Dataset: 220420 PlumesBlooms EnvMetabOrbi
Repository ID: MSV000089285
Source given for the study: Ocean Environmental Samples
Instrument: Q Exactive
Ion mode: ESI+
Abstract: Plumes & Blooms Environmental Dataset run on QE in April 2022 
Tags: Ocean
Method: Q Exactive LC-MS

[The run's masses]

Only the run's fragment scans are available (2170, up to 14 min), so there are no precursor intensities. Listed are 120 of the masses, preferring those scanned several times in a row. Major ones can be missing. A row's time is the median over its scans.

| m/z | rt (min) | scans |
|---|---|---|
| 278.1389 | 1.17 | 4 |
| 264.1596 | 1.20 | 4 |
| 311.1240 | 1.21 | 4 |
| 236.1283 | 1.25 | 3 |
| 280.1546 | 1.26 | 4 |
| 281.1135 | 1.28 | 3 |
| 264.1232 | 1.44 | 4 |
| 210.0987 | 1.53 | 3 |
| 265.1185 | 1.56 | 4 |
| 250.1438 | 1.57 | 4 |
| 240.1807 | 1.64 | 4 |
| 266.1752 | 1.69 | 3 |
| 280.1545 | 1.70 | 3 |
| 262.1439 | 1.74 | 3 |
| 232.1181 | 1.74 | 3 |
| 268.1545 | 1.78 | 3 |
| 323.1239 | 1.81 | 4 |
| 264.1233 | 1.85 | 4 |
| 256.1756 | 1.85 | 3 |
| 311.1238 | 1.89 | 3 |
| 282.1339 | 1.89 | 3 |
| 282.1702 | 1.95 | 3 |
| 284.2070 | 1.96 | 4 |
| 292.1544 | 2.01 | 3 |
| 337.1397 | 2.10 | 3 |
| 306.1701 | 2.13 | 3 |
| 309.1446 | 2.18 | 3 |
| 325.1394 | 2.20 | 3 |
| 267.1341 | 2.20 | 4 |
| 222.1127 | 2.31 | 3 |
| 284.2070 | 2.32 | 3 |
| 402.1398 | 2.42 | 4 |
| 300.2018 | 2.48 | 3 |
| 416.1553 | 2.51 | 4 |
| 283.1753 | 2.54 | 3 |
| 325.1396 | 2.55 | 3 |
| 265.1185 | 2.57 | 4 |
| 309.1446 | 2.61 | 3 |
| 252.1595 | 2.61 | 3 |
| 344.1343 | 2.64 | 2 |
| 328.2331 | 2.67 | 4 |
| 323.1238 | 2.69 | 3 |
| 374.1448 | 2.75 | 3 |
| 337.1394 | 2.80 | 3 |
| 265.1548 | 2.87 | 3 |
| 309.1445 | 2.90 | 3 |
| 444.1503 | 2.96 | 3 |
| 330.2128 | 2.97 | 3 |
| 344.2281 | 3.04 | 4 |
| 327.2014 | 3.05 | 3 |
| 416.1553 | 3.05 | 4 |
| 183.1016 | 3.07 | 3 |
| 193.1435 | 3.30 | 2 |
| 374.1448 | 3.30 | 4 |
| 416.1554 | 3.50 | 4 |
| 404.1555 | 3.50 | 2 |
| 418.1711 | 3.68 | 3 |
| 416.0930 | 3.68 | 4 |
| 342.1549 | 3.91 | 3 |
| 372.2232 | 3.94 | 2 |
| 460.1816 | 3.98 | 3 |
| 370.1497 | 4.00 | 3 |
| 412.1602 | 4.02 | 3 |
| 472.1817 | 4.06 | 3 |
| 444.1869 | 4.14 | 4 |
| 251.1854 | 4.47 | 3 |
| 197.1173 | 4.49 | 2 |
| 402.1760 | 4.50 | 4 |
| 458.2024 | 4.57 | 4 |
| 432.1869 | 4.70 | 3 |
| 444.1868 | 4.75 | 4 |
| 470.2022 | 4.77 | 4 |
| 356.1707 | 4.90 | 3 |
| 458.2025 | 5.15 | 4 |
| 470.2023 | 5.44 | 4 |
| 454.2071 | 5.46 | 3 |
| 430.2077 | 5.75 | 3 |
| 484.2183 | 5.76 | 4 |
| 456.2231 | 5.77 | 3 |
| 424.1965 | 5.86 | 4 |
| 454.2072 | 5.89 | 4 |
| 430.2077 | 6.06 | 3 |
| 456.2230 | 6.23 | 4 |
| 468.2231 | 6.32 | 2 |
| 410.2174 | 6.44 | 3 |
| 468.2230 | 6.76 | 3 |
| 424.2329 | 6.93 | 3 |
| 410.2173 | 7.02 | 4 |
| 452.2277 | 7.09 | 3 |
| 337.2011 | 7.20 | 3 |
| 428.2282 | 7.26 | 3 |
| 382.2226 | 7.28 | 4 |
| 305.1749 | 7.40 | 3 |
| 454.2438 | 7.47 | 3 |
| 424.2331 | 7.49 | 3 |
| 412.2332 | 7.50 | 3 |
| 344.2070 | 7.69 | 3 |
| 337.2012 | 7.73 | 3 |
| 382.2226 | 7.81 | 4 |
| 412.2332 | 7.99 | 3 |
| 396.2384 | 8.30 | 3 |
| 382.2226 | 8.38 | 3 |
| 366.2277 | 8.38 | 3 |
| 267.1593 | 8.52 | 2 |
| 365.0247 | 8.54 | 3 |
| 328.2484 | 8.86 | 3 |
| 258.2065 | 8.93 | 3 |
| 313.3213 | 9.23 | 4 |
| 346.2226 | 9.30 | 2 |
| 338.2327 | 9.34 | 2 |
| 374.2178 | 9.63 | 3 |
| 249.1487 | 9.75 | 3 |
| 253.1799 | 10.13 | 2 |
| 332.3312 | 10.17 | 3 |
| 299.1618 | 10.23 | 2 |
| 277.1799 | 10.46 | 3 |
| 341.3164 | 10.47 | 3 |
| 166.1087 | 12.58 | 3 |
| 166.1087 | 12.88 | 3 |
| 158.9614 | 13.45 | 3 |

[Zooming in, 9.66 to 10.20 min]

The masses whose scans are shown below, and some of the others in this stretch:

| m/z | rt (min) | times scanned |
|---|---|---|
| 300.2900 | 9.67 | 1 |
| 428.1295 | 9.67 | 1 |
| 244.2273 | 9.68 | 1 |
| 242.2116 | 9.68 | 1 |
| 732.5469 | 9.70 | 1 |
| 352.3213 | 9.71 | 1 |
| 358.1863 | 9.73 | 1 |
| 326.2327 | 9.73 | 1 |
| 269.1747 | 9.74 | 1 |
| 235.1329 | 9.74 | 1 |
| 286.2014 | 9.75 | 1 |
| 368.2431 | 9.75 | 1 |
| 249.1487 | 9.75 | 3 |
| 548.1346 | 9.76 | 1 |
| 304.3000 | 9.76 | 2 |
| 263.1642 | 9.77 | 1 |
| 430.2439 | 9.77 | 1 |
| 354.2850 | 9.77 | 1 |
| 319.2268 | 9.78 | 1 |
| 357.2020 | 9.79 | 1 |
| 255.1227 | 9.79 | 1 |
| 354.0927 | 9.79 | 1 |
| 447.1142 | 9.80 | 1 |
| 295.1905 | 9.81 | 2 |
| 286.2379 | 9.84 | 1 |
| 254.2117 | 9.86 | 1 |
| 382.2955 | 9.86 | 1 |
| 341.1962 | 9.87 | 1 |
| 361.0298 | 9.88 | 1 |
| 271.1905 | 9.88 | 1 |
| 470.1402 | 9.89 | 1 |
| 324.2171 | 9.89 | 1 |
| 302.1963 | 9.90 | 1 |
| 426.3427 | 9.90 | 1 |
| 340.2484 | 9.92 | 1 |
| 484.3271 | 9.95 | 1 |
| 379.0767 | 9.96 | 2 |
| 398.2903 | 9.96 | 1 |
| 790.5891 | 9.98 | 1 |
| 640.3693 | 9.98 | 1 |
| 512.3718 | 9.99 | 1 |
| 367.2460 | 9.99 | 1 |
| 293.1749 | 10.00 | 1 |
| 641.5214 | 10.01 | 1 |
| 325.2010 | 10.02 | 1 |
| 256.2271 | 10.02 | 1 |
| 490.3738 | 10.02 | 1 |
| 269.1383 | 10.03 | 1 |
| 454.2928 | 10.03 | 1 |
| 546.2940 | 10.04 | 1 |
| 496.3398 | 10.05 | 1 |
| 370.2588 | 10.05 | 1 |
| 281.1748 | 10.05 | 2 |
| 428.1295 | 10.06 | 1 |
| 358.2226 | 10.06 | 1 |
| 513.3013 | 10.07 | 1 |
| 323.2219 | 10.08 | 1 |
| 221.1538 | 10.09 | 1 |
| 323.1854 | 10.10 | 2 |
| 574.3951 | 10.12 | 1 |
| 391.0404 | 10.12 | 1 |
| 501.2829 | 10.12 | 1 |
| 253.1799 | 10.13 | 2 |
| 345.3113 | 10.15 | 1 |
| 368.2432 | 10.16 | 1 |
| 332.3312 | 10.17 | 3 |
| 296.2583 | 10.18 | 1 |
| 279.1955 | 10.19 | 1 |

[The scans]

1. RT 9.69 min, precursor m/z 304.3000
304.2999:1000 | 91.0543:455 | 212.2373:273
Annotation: Benzododecinium, CCCCCCCCCCCC[N+](C)(C)Cc1ccccc1 or a close isomer (C21H38N, [M]+). Estimated probability 0.97.
Assigned peaks:
  91.0543 C7H7+
  212.2373 C14H30N+ (C7H8 lost)
  304.2999 C21H38N+ (precursor)

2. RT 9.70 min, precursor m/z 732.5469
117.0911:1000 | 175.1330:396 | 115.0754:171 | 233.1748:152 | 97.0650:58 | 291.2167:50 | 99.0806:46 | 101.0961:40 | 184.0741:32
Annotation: Likely PPG (12), CC(O)COC(C)COC(C)COC(C)COC(C)COC(C)COC(C)COC(C)COC(C)COC(C)COC(C)COC(C)CO (C36H74O13, [M+NH4]+). Estimated probability 0.89.
Structure candidates for C36H74O13 [M+NH4]+, most likely first:
  PPG (12), CC(O)COC(C)COC(C)COC(C)COC(C)COC(C)COC(C)COC(C)COC(C)COC(C)COC(C)COC(C)CO, p=0.89
  none of these, p=0.11
Assigned peaks:
  97.0650 C6H9O+
  99.0806 C6H11O+
  101.0961 C6H13O+
  115.0754 C6H11O2+
  117.0911 C6H13O2+
  175.1330 C9H19O3+
  233.1748 C12H25O4+
  291.2167 C15H31O5+

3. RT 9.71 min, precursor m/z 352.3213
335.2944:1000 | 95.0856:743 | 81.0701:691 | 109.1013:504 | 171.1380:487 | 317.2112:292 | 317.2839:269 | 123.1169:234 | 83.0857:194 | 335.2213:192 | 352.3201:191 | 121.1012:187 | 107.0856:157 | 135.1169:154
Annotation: C22H42NO2+; most likely C22H38O2 as [M+NH4]+. No structure assigned. Estimated probability 0.75.
Assigned peaks:
  81.0701 C6H9+
  83.0857 C6H11+
  95.0856 C7H11+
  107.0856 C8H11+
  109.1013 C8H13+
  121.1012 C9H13+
  123.1169 C9H15+
  135.1169 C10H15+
  171.1380 C10H19O2+ (C12H23N lost)
  317.2839 C22H37O+ (H2O + NH3 lost)
  335.2944 C22H39O2+ (NH3 lost)
  352.3201 C22H42NO2+ (precursor)

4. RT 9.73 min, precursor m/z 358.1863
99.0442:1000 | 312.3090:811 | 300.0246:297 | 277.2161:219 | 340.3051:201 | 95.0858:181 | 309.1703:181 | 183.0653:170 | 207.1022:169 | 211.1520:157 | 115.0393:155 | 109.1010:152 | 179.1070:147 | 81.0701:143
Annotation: C17H28NO7+; most likely C17H24O7 as [M+NH4]+. No structure assigned. A better scan would help confirm this. Estimated probability 0.85.
Assigned peaks:
  81.0701 C6H9+
  95.0858 C7H11+
  99.0442 C5H7O2+
  109.1010 C8H13+
  115.0393 C5H7O3+
  179.1070 C11H15O2+ (C6H13NO5 lost)
  183.0653 C9H11O4+ (C8H17NO3 lost)
  207.1022 C12H15O3+ (C5H13NO4 lost)

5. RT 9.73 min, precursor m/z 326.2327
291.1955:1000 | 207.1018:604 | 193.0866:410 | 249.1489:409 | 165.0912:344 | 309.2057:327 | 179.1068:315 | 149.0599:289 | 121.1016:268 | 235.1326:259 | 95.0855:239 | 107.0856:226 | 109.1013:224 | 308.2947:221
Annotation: Ion formula probably C18H32NO4+. Estimated probability 0.90.
Assigned peaks:
  95.0855 C7H11+
  107.0856 C8H11+
  109.1013 C8H13+
  121.1016 C9H13+
  149.0599 C9H9O2+
  165.0912 C10H13O2+ (C8H19NO2 lost)
  179.1068 C11H15O2+ (C7H17NO2 lost)
  249.1489 C15H21O3+
  291.1955 C18H27O3+ (H2O + NH3 lost)
  309.2057 C18H29O4+ (NH3 lost)

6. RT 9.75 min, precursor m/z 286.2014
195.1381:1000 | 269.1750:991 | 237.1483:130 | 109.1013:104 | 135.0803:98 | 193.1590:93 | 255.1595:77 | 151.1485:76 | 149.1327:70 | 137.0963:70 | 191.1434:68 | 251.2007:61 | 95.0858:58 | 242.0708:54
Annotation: Ion formula C15H28NO4+; adduct and structure open. Estimated probability 1.00.
Assigned peaks:
  95.0858 C7H11+ (C8H17NO4 lost)
  109.1013 C8H13+ (C7H15NO4 lost)
  135.0803 C9H11O+
  137.0963 C9H13O+ (C6H15NO3 lost)
  149.1327 C11H17+ (C4H11NO4 lost)
  151.1485 C11H19+ (C4H9NO4 lost)
  191.1434 C13H19O+
  193.1590 C13H21O+ (C2H7NO3 lost)
  195.1381 C12H19O2+ (C3H9NO2 lost)
  237.1483 C14H21O3+
  255.1595 C14H23O4+ (CH5N lost)
  269.1750 C15H25O4+ (NH3 lost)

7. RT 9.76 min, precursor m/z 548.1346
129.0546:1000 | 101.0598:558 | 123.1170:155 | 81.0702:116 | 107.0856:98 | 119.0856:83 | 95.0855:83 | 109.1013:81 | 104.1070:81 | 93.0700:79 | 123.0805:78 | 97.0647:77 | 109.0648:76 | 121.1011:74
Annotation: Formula candidates: C32H22NO8+ 0.62. If C32H22NO8+: assigned product ions: 129.0546 C6H9O3+, 109.0648 C7H9O+, 97.0647 C6H9O+, 93.0700 C7H9+, 81.0702 C6H9+.

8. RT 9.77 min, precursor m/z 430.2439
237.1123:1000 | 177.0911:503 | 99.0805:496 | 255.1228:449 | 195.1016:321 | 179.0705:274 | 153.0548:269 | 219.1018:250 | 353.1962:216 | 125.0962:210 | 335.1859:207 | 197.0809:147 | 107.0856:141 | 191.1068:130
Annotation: Ion formula probably C21H36NO8+. Estimated probability 0.53.
Assigned peaks:
  99.0805 C6H11O+
  107.0856 C8H11+
  125.0962 C8H13O+
  153.0548 C8H9O3+
  177.0911 C11H13O2+
  179.0705 C10H11O3+
  191.1068 C12H15O2+
  195.1016 C11H15O3+
  197.0809 C10H13O4+
  219.1018 C13H15O3+
  237.1123 C13H17O4+ (C8H19NO4 lost)
  255.1228 C13H19O5+ (C8H17NO3 lost)
  335.1859 C19H27O5+
  353.1962 C19H29O6+ (C2H7NO2 lost)

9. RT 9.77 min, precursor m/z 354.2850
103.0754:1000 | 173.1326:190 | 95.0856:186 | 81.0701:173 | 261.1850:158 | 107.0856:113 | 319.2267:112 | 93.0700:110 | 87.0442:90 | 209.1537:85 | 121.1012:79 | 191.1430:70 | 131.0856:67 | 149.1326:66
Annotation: Ion formula probably C17H40NO6+. The call may need more than this one scan. Estimated probability 0.70.
Structure candidates for C17H36O6 [M+NH4]+, most likely first:
  CCOCC(C)OCC(C)OCC(C)OCC(C)OCC(C)O, p=0.11
  CCOC(C)COC(C)COC(C)COC(C)COC(C)CO, p=0.03
  none of these, p=0.86
Assigned peaks:
  81.0701 C6H9+
  87.0442 C4H7O2+
  93.0700 C7H9+
  95.0856 C7H11+
  103.0754 C5H11O2+
  107.0856 C8H11+
  121.1012 C9H13+
  131.0856 C10H11+
  149.1326 C11H17+
  173.1326 C13H17+
  191.1430 C13H19O+

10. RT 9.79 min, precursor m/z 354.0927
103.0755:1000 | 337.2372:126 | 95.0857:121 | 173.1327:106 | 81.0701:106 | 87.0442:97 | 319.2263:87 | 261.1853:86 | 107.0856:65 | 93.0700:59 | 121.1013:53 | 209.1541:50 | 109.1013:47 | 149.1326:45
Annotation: Small ions: 121.1013 C9H13+, 107.0856 C8H11+, 103.0755 C5H11O2+, 95.0857 C7H11+, 93.0700 C7H9+, 87.0442 C4H7O2+, 81.0701 C6H9+. Formula candidates: C17H21ClNO3S+ 0.28.

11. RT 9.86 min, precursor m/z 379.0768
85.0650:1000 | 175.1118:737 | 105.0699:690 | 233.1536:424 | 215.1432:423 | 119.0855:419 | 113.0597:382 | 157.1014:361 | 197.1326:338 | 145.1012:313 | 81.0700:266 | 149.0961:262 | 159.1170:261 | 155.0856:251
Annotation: Small ions: 159.1170 C12H15+, 157.1014 C12H13+, 155.0856 C12H11+, 149.0961 C10H13O+, 145.1012 C11H13+, 119.0855 C9H11+, 113.0597 C6H9O2+, 105.0699 C8H9+, 85.0650 C5H9O+, 81.0700 C6H9+. Formula candidates: C16H20BrN4O2+ 0.33; C19H20ClO4S+ 0.13.

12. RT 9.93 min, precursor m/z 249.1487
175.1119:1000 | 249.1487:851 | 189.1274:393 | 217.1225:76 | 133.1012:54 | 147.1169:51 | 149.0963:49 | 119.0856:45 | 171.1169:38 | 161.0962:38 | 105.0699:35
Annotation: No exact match. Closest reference: Methyl jasmonate, CCC=CCC1C(=O)CCC1CC(=O)OC ([M+H-H2O]+ 207.1380), shifted by +42.0106 (+C2H2O). That gives C15H21O3+. Likely change: an acetyl group added. Treat the relationship as a lead only.
Assigned peaks:
  105.0699 C8H9+ (C7H12O3 lost)
  119.0856 C9H11+ (C6H10O3 lost)
  133.1012 C10H13+ (C5H8O3 lost)
  147.1169 C11H15+ (C4H6O3 lost)
  149.0963 C10H13O+ (C5H8O2 lost)
  161.0962 C11H13O+ (C4H8O2 lost)
  175.1119 C12H15O+ (C3H6O2 lost)
  189.1274 C13H17O+ (C2H4O2 lost)
  217.1225 C14H17O2+ (CH4O lost)
  249.1487 C15H21O3+ (precursor)

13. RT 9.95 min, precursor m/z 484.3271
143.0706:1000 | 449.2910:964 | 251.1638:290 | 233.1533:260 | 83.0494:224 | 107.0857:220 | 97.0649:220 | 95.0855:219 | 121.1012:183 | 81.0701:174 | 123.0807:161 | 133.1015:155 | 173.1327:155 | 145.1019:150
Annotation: Ion formula C26H46NO7+; adduct and structure open. Estimated probability 1.00.
Assigned peaks:
  81.0701 C6H9+
  83.0494 C5H7O+
  95.0855 C7H11+
  97.0649 C6H9O+
  107.0857 C8H11+
  121.1012 C9H13+
  123.0807 C8H11O+
  133.1015 C10H13+
  143.0706 C7H11O3+
  145.1019 C11H13+
  173.1327 C13H17+
  233.1533 C15H21O2+
  251.1638 C15H23O3+
  449.2910 C26H41O6+ (H2O + NH3 lost)

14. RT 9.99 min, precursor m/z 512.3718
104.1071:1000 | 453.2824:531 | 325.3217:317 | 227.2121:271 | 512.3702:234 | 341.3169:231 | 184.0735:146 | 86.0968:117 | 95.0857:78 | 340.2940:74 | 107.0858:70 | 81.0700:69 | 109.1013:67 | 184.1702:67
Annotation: C25H55NO7P+; most likely C25H54NO7P as [M+H]+. No structure assigned.

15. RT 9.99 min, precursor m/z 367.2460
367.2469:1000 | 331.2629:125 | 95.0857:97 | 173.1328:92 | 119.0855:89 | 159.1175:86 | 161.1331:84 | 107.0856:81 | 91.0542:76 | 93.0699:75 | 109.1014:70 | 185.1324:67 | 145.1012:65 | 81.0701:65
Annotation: Ion formula C19H36NaO5+; adduct and structure open. This ion alone may not settle the call. Estimated probability 0.91.
Assigned peaks:
  81.0701 C6H9+
  91.0542 C7H7+
  93.0699 C7H9+
  95.0857 C7H11+
  107.0856 C8H11+
  109.1014 C8H13+
  119.0855 C9H11+
  145.1012 C11H13+
  159.1175 C12H15+
  161.1331 C12H17+
  173.1328 C13H17+
  185.1324 C14H17+
  367.2469 C19H36NaO5+ (precursor)

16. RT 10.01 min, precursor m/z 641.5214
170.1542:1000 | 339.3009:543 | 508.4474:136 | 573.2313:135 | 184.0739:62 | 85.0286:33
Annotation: Ion formula probably C34H73O10+. This ion alone may not settle the call. Much of the strong signal is not assigned to this ion.

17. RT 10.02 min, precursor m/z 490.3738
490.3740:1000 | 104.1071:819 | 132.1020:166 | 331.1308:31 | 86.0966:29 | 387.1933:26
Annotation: [M+H]+ of C26H51NO7; probably LDGCC 16:0, CCCCCCCCCCCCCCCC(=O)OCC(O)COC(OCC[N+](C)(C)C)C(=O)[O-] or a near isomer. Estimated probability 0.83.
Assigned peaks:
  104.1071 C5H14NO+
  132.1020 C6H14NO2+
  490.3740 C26H52NO7+ (precursor)

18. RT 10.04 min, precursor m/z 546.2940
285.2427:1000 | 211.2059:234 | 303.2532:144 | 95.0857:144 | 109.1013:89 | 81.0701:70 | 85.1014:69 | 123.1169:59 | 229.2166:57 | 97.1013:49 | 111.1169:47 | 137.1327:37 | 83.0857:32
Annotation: A weak lead: SQMG 14:0, C23H44O11S, [M+NH4]+. Estimated probability 0.67.
Assigned peaks:
  81.0701 C6H9+
  85.1014 C6H13+
  95.0857 C7H11+
  97.1013 C7H13+
  109.1013 C8H13+
  111.1169 C8H15+
  123.1169 C9H15+
  211.2059 C14H27O+
  229.2166 C14H29O2+
  285.2427 C17H33O3+
  303.2532 C17H35O4+

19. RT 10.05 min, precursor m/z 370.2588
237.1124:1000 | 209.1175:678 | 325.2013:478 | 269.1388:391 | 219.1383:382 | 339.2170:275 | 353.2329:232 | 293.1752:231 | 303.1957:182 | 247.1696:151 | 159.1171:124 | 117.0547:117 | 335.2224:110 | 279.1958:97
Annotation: C20H36NO5+; most likely C20H32O5 as [M+NH4]+. No structure assigned. Estimated probability 0.71.
Assigned peaks:
  117.0547 C5H9O3+
  159.1171 C12H15+
  209.1175 C12H17O3+ (C8H19NO2 lost)
  269.1388 C14H21O5+ (C6H15N lost)
  279.1958 C17H27O3+ (C3H9NO2 lost)
  293.1752 C17H25O4+
  303.1957 C19H27O3+
  325.2013 C18H29O5+ (C2H7N lost)
  335.2224 C20H31O4+ (H2O + NH3 lost)
  339.2170 C19H31O5+ (CH5N lost)
  353.2329 C20H33O5+ (NH3 lost)

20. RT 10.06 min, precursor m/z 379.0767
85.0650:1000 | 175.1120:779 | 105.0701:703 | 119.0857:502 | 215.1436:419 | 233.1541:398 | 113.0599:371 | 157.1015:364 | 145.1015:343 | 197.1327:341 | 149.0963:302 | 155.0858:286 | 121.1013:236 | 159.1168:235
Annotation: Formula candidates: C16H20BrN4O2+ 0.74; C19H20ClO4S+ 0.12. The first would be C16H19BrN4O2 as [M+H]+. If C16H20BrN4O2+: assigned product ions: 175.1120 C12H15O+, 159.1168 C12H15+, 157.1015 C12H13+, 155.0858 C12H11+, 149.0963 C10H13O+, 145.1015 C11H13+, 121.1013 C9H13+, 119.0857 C9H11+, 113.0599 C6H9O2+, 105.0701 C8H9+, 85.0650 C5H9O+.

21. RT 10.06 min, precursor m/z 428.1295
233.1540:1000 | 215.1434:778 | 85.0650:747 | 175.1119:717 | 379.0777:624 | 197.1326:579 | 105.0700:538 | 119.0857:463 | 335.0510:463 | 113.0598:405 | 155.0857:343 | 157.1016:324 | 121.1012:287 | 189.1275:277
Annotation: Small ions: 157.1016 C12H13+, 155.0857 C12H11+, 121.1012 C9H13+, 119.0857 C9H11+, 113.0598 C6H9O2+, 105.0700 C8H9+, 85.0650 C5H9O+. Formula candidates: C17H22N3O10+ 0.25.

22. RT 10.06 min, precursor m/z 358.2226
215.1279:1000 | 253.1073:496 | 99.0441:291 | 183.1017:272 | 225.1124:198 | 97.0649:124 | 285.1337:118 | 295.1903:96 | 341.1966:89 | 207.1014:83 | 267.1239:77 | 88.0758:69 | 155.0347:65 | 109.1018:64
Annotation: Ion formula probably C18H32NO6+. Estimated probability 0.52.
Assigned peaks:
  97.0649 C6H9O+
  99.0441 C5H7O2+
  109.1018 C8H13+
  155.0347 C7H7O4+
  183.1017 C10H15O3+ (C8H17NO3 lost)
  215.1279 C11H19O4+ (C7H13NO2 lost)
  225.1124 C12H17O4+ (C6H15NO2 lost)
  285.1337 C14H21O6+ (C4H11N lost)
  295.1903 C17H27O4+ (CH5NO2 lost)
  341.1966 C18H29O6+ (NH3 lost)

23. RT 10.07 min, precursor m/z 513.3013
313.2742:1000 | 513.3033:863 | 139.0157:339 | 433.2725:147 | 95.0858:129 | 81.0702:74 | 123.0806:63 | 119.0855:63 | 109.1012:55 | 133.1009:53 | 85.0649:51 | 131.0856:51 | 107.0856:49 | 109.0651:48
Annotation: Small ions: 133.1009 C10H13+, 131.0856 C10H11+, 123.0806 C8H11O+, 119.0855 C9H11+, 109.1012 C8H13+, 95.0858 C7H11+, 85.0649 C5H9O+, 81.0702 C6H9+.

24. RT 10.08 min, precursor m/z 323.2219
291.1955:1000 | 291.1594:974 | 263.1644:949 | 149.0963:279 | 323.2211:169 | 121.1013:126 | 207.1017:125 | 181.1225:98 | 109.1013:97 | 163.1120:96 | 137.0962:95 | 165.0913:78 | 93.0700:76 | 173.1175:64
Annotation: A weak lead: FA 18:4;O2 methyl ester, C19H30O4, [M+H]+. Estimated probability 0.53.
Assigned peaks:
  93.0700 C7H9+
  109.1013 C8H13+
  121.1013 C9H13+
  137.0962 C9H13O+ (C10H18O3 lost)
  149.0963 C10H13O+ (C9H18O3 lost)
  163.1120 C11H15O+ (C8H16O3 lost)
  165.0913 C10H13O2+ (C9H18O2 lost)
  173.1175 C9H17O3+ (C10H14O lost)
  181.1225 C11H17O2+ (C8H14O2 lost)
  207.1017 C12H15O3+ (C7H16O lost)
  263.1644 C16H23O3+ (C3H8O lost)
  291.1955 C18H27O3+ (CH4O lost)
  323.2211 C19H31O4+ (precursor)

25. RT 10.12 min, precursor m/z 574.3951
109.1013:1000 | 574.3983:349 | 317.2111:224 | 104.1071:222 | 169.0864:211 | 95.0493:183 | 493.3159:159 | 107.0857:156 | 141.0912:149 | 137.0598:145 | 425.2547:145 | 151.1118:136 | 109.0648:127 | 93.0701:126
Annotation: Formula candidates: C30H56NO9+ 0.61. If C30H56NO9+: assigned ions: 493.3159 C28H45O7+, 169.0864 C9H13O3+, 151.1118 C10H15O+, 141.0912 C8H13O2+, 137.0598 C8H9O2+, 109.1013 C8H13+, 109.0648 C7H9O+, 107.0857 C8H11+, 95.0493 C6H7O+, 93.0701 C7H9+.

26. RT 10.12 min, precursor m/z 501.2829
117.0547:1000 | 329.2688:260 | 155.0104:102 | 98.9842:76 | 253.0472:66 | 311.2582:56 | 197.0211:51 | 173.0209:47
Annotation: A weak lead: LPG 16:0;O, C22H45O10P, [M+H]+. Estimated probability 0.62.
Assigned peaks:
  98.9842 H4O4P+
  117.0547 C5H9O3+
  155.0104 C3H8O5P+
  173.0209 C3H10O6P+
  197.0211 C5H10O6P+
  253.0472 C8H14O7P+
  311.2582 C19H35O3+
  329.2688 C19H37O4+ (C3H9O6P lost)

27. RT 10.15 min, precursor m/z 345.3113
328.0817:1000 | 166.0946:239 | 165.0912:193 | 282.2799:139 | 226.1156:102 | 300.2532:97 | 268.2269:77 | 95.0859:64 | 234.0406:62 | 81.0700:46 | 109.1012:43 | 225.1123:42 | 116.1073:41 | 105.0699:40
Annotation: Small ions: 95.0859 C7H11+.

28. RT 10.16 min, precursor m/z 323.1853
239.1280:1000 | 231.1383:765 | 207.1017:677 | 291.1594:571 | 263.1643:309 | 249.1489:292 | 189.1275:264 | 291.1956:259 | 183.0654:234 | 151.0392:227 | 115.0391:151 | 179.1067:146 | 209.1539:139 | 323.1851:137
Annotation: C18H27O5+; most likely C18H26O5 as [M+H]+. No structure assigned. Estimated probability 0.87.
Assigned peaks:
  115.0391 C5H7O3+
  151.0392 C8H7O3+ (C10H20O2 lost)
  179.1067 C11H15O2+ (C7H12O3 lost)
  183.0654 C9H11O4+ (C9H16O lost)
  189.1275 C13H17O+ (C5H10O4 lost)
  207.1017 C12H15O3+ (C6H12O2 lost)
  209.1539 C13H21O2+ (C5H6O3 lost)
  231.1383 C15H19O2+ (C3H8O3 lost)
  239.1280 C13H19O4+ (C5H8O lost)
  249.1489 C15H21O3+ (C3H6O2 lost)
  263.1643 C16H23O3+ (C2H4O2 lost)
  291.1594 C17H23O4+ (CH4O lost)
  323.1851 C18H27O5+ (precursor)

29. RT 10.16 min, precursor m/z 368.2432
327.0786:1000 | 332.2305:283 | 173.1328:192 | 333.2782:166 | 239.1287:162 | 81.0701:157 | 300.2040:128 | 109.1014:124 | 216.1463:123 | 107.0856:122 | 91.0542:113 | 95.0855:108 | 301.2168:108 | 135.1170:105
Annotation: C20H34NO5+; most likely C20H30O5 as [M+NH4]+. No structure assigned.

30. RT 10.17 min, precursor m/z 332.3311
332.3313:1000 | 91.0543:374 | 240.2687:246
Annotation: Benzyl-dimethyl-tetradecylammonium, CCCCCCCCCCCCCC[N+](C)(C)Cc1ccccc1 or a close isomer (C23H42N, [M]+). Estimated probability 0.97.
Assigned peaks:
  91.0543 C7H7+
  240.2687 C16H34N+ (C7H8 lost)
  332.3313 C23H42N+ (precursor)

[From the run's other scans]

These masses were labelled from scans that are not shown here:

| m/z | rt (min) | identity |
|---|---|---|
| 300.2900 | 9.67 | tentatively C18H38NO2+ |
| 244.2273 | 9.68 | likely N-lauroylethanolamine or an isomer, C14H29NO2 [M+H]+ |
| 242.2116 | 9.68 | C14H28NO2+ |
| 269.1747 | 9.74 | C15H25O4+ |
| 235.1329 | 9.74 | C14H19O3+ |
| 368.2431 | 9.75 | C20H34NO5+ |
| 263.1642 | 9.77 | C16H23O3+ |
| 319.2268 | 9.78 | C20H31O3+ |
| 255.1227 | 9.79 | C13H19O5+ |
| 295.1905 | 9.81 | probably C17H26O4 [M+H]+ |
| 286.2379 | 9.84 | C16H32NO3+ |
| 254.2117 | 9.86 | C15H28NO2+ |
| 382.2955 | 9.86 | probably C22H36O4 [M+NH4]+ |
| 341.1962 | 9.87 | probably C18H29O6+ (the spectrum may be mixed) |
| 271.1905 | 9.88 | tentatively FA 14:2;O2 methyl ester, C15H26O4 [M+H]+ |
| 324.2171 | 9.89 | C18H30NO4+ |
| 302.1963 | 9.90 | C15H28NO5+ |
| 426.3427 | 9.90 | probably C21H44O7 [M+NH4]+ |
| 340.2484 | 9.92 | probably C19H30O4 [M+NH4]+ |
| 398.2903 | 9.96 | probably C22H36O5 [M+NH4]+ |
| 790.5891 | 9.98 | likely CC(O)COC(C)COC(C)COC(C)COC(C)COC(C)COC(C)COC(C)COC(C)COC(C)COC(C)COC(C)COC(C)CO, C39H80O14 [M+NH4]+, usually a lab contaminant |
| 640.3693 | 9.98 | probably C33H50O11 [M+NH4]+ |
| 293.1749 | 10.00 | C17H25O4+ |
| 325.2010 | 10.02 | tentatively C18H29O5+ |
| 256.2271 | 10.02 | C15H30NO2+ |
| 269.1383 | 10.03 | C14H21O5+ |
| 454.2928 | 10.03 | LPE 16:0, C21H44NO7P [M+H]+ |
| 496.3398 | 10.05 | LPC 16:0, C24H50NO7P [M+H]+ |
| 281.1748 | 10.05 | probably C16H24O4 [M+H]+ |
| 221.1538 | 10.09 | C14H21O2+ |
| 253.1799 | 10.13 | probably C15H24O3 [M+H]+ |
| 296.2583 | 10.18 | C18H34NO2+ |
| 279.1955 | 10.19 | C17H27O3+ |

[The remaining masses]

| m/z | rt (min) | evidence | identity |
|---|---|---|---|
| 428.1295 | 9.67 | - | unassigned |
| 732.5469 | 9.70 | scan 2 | likely PPG (12), C36H74O13 [M+NH4]+, usually a lab contaminant |
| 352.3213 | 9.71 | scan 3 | probably C22H38O2 [M+NH4]+ |
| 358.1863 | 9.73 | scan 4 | probably C17H24O7 [M+NH4]+ |
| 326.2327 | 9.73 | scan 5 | tentatively C18H32NO4+ |
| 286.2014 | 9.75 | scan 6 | C15H28NO4+ |
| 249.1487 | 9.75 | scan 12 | C15H21O3+ |
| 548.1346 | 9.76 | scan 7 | unassigned |
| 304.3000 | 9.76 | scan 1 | Benzododecinium or an isomer, C21H38N [M]+, usually a lab contaminant |
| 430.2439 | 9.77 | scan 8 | tentatively C21H36NO8+ |
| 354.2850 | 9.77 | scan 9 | tentatively C17H40NO6+ |
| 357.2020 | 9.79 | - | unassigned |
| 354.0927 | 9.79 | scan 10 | unassigned |
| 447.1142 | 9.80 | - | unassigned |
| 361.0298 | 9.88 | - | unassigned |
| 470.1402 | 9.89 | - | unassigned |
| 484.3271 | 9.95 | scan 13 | C26H46NO7+ |
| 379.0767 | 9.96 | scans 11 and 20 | unassigned |
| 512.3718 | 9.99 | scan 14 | probably C25H54NO7P [M+H]+ |
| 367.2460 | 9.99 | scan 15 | probably C19H36NaO5+ |
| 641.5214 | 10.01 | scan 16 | tentatively C34H73O10+ (the spectrum may be mixed) |
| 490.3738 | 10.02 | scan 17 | likely LDGCC 16:0 or an isomer, C26H51NO7 [M+H]+ |
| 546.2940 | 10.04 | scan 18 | tentatively SQMG 14:0, C23H44O11S [M+NH4]+ |
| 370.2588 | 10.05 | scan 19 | probably C20H32O5 [M+NH4]+ |
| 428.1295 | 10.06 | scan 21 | unassigned |
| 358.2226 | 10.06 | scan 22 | tentatively C18H32NO6+ |
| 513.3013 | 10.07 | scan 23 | unassigned |
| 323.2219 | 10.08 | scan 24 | tentatively FA 18:4;O2 methyl ester, C19H30O4 [M+H]+ |
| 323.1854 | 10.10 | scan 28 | probably C18H26O5 [M+H]+ |
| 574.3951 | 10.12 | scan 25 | unassigned |
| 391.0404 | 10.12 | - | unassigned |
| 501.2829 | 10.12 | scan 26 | tentatively LPG 16:0;O, C22H45O10P [M+H]+ |
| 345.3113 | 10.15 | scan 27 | unassigned |
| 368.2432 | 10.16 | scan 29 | probably C20H30O5 [M+NH4]+ |
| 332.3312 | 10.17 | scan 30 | Benzyl-dimethyl-tetradecylammonium or an isomer, C23H42N [M]+, usually a lab contaminant |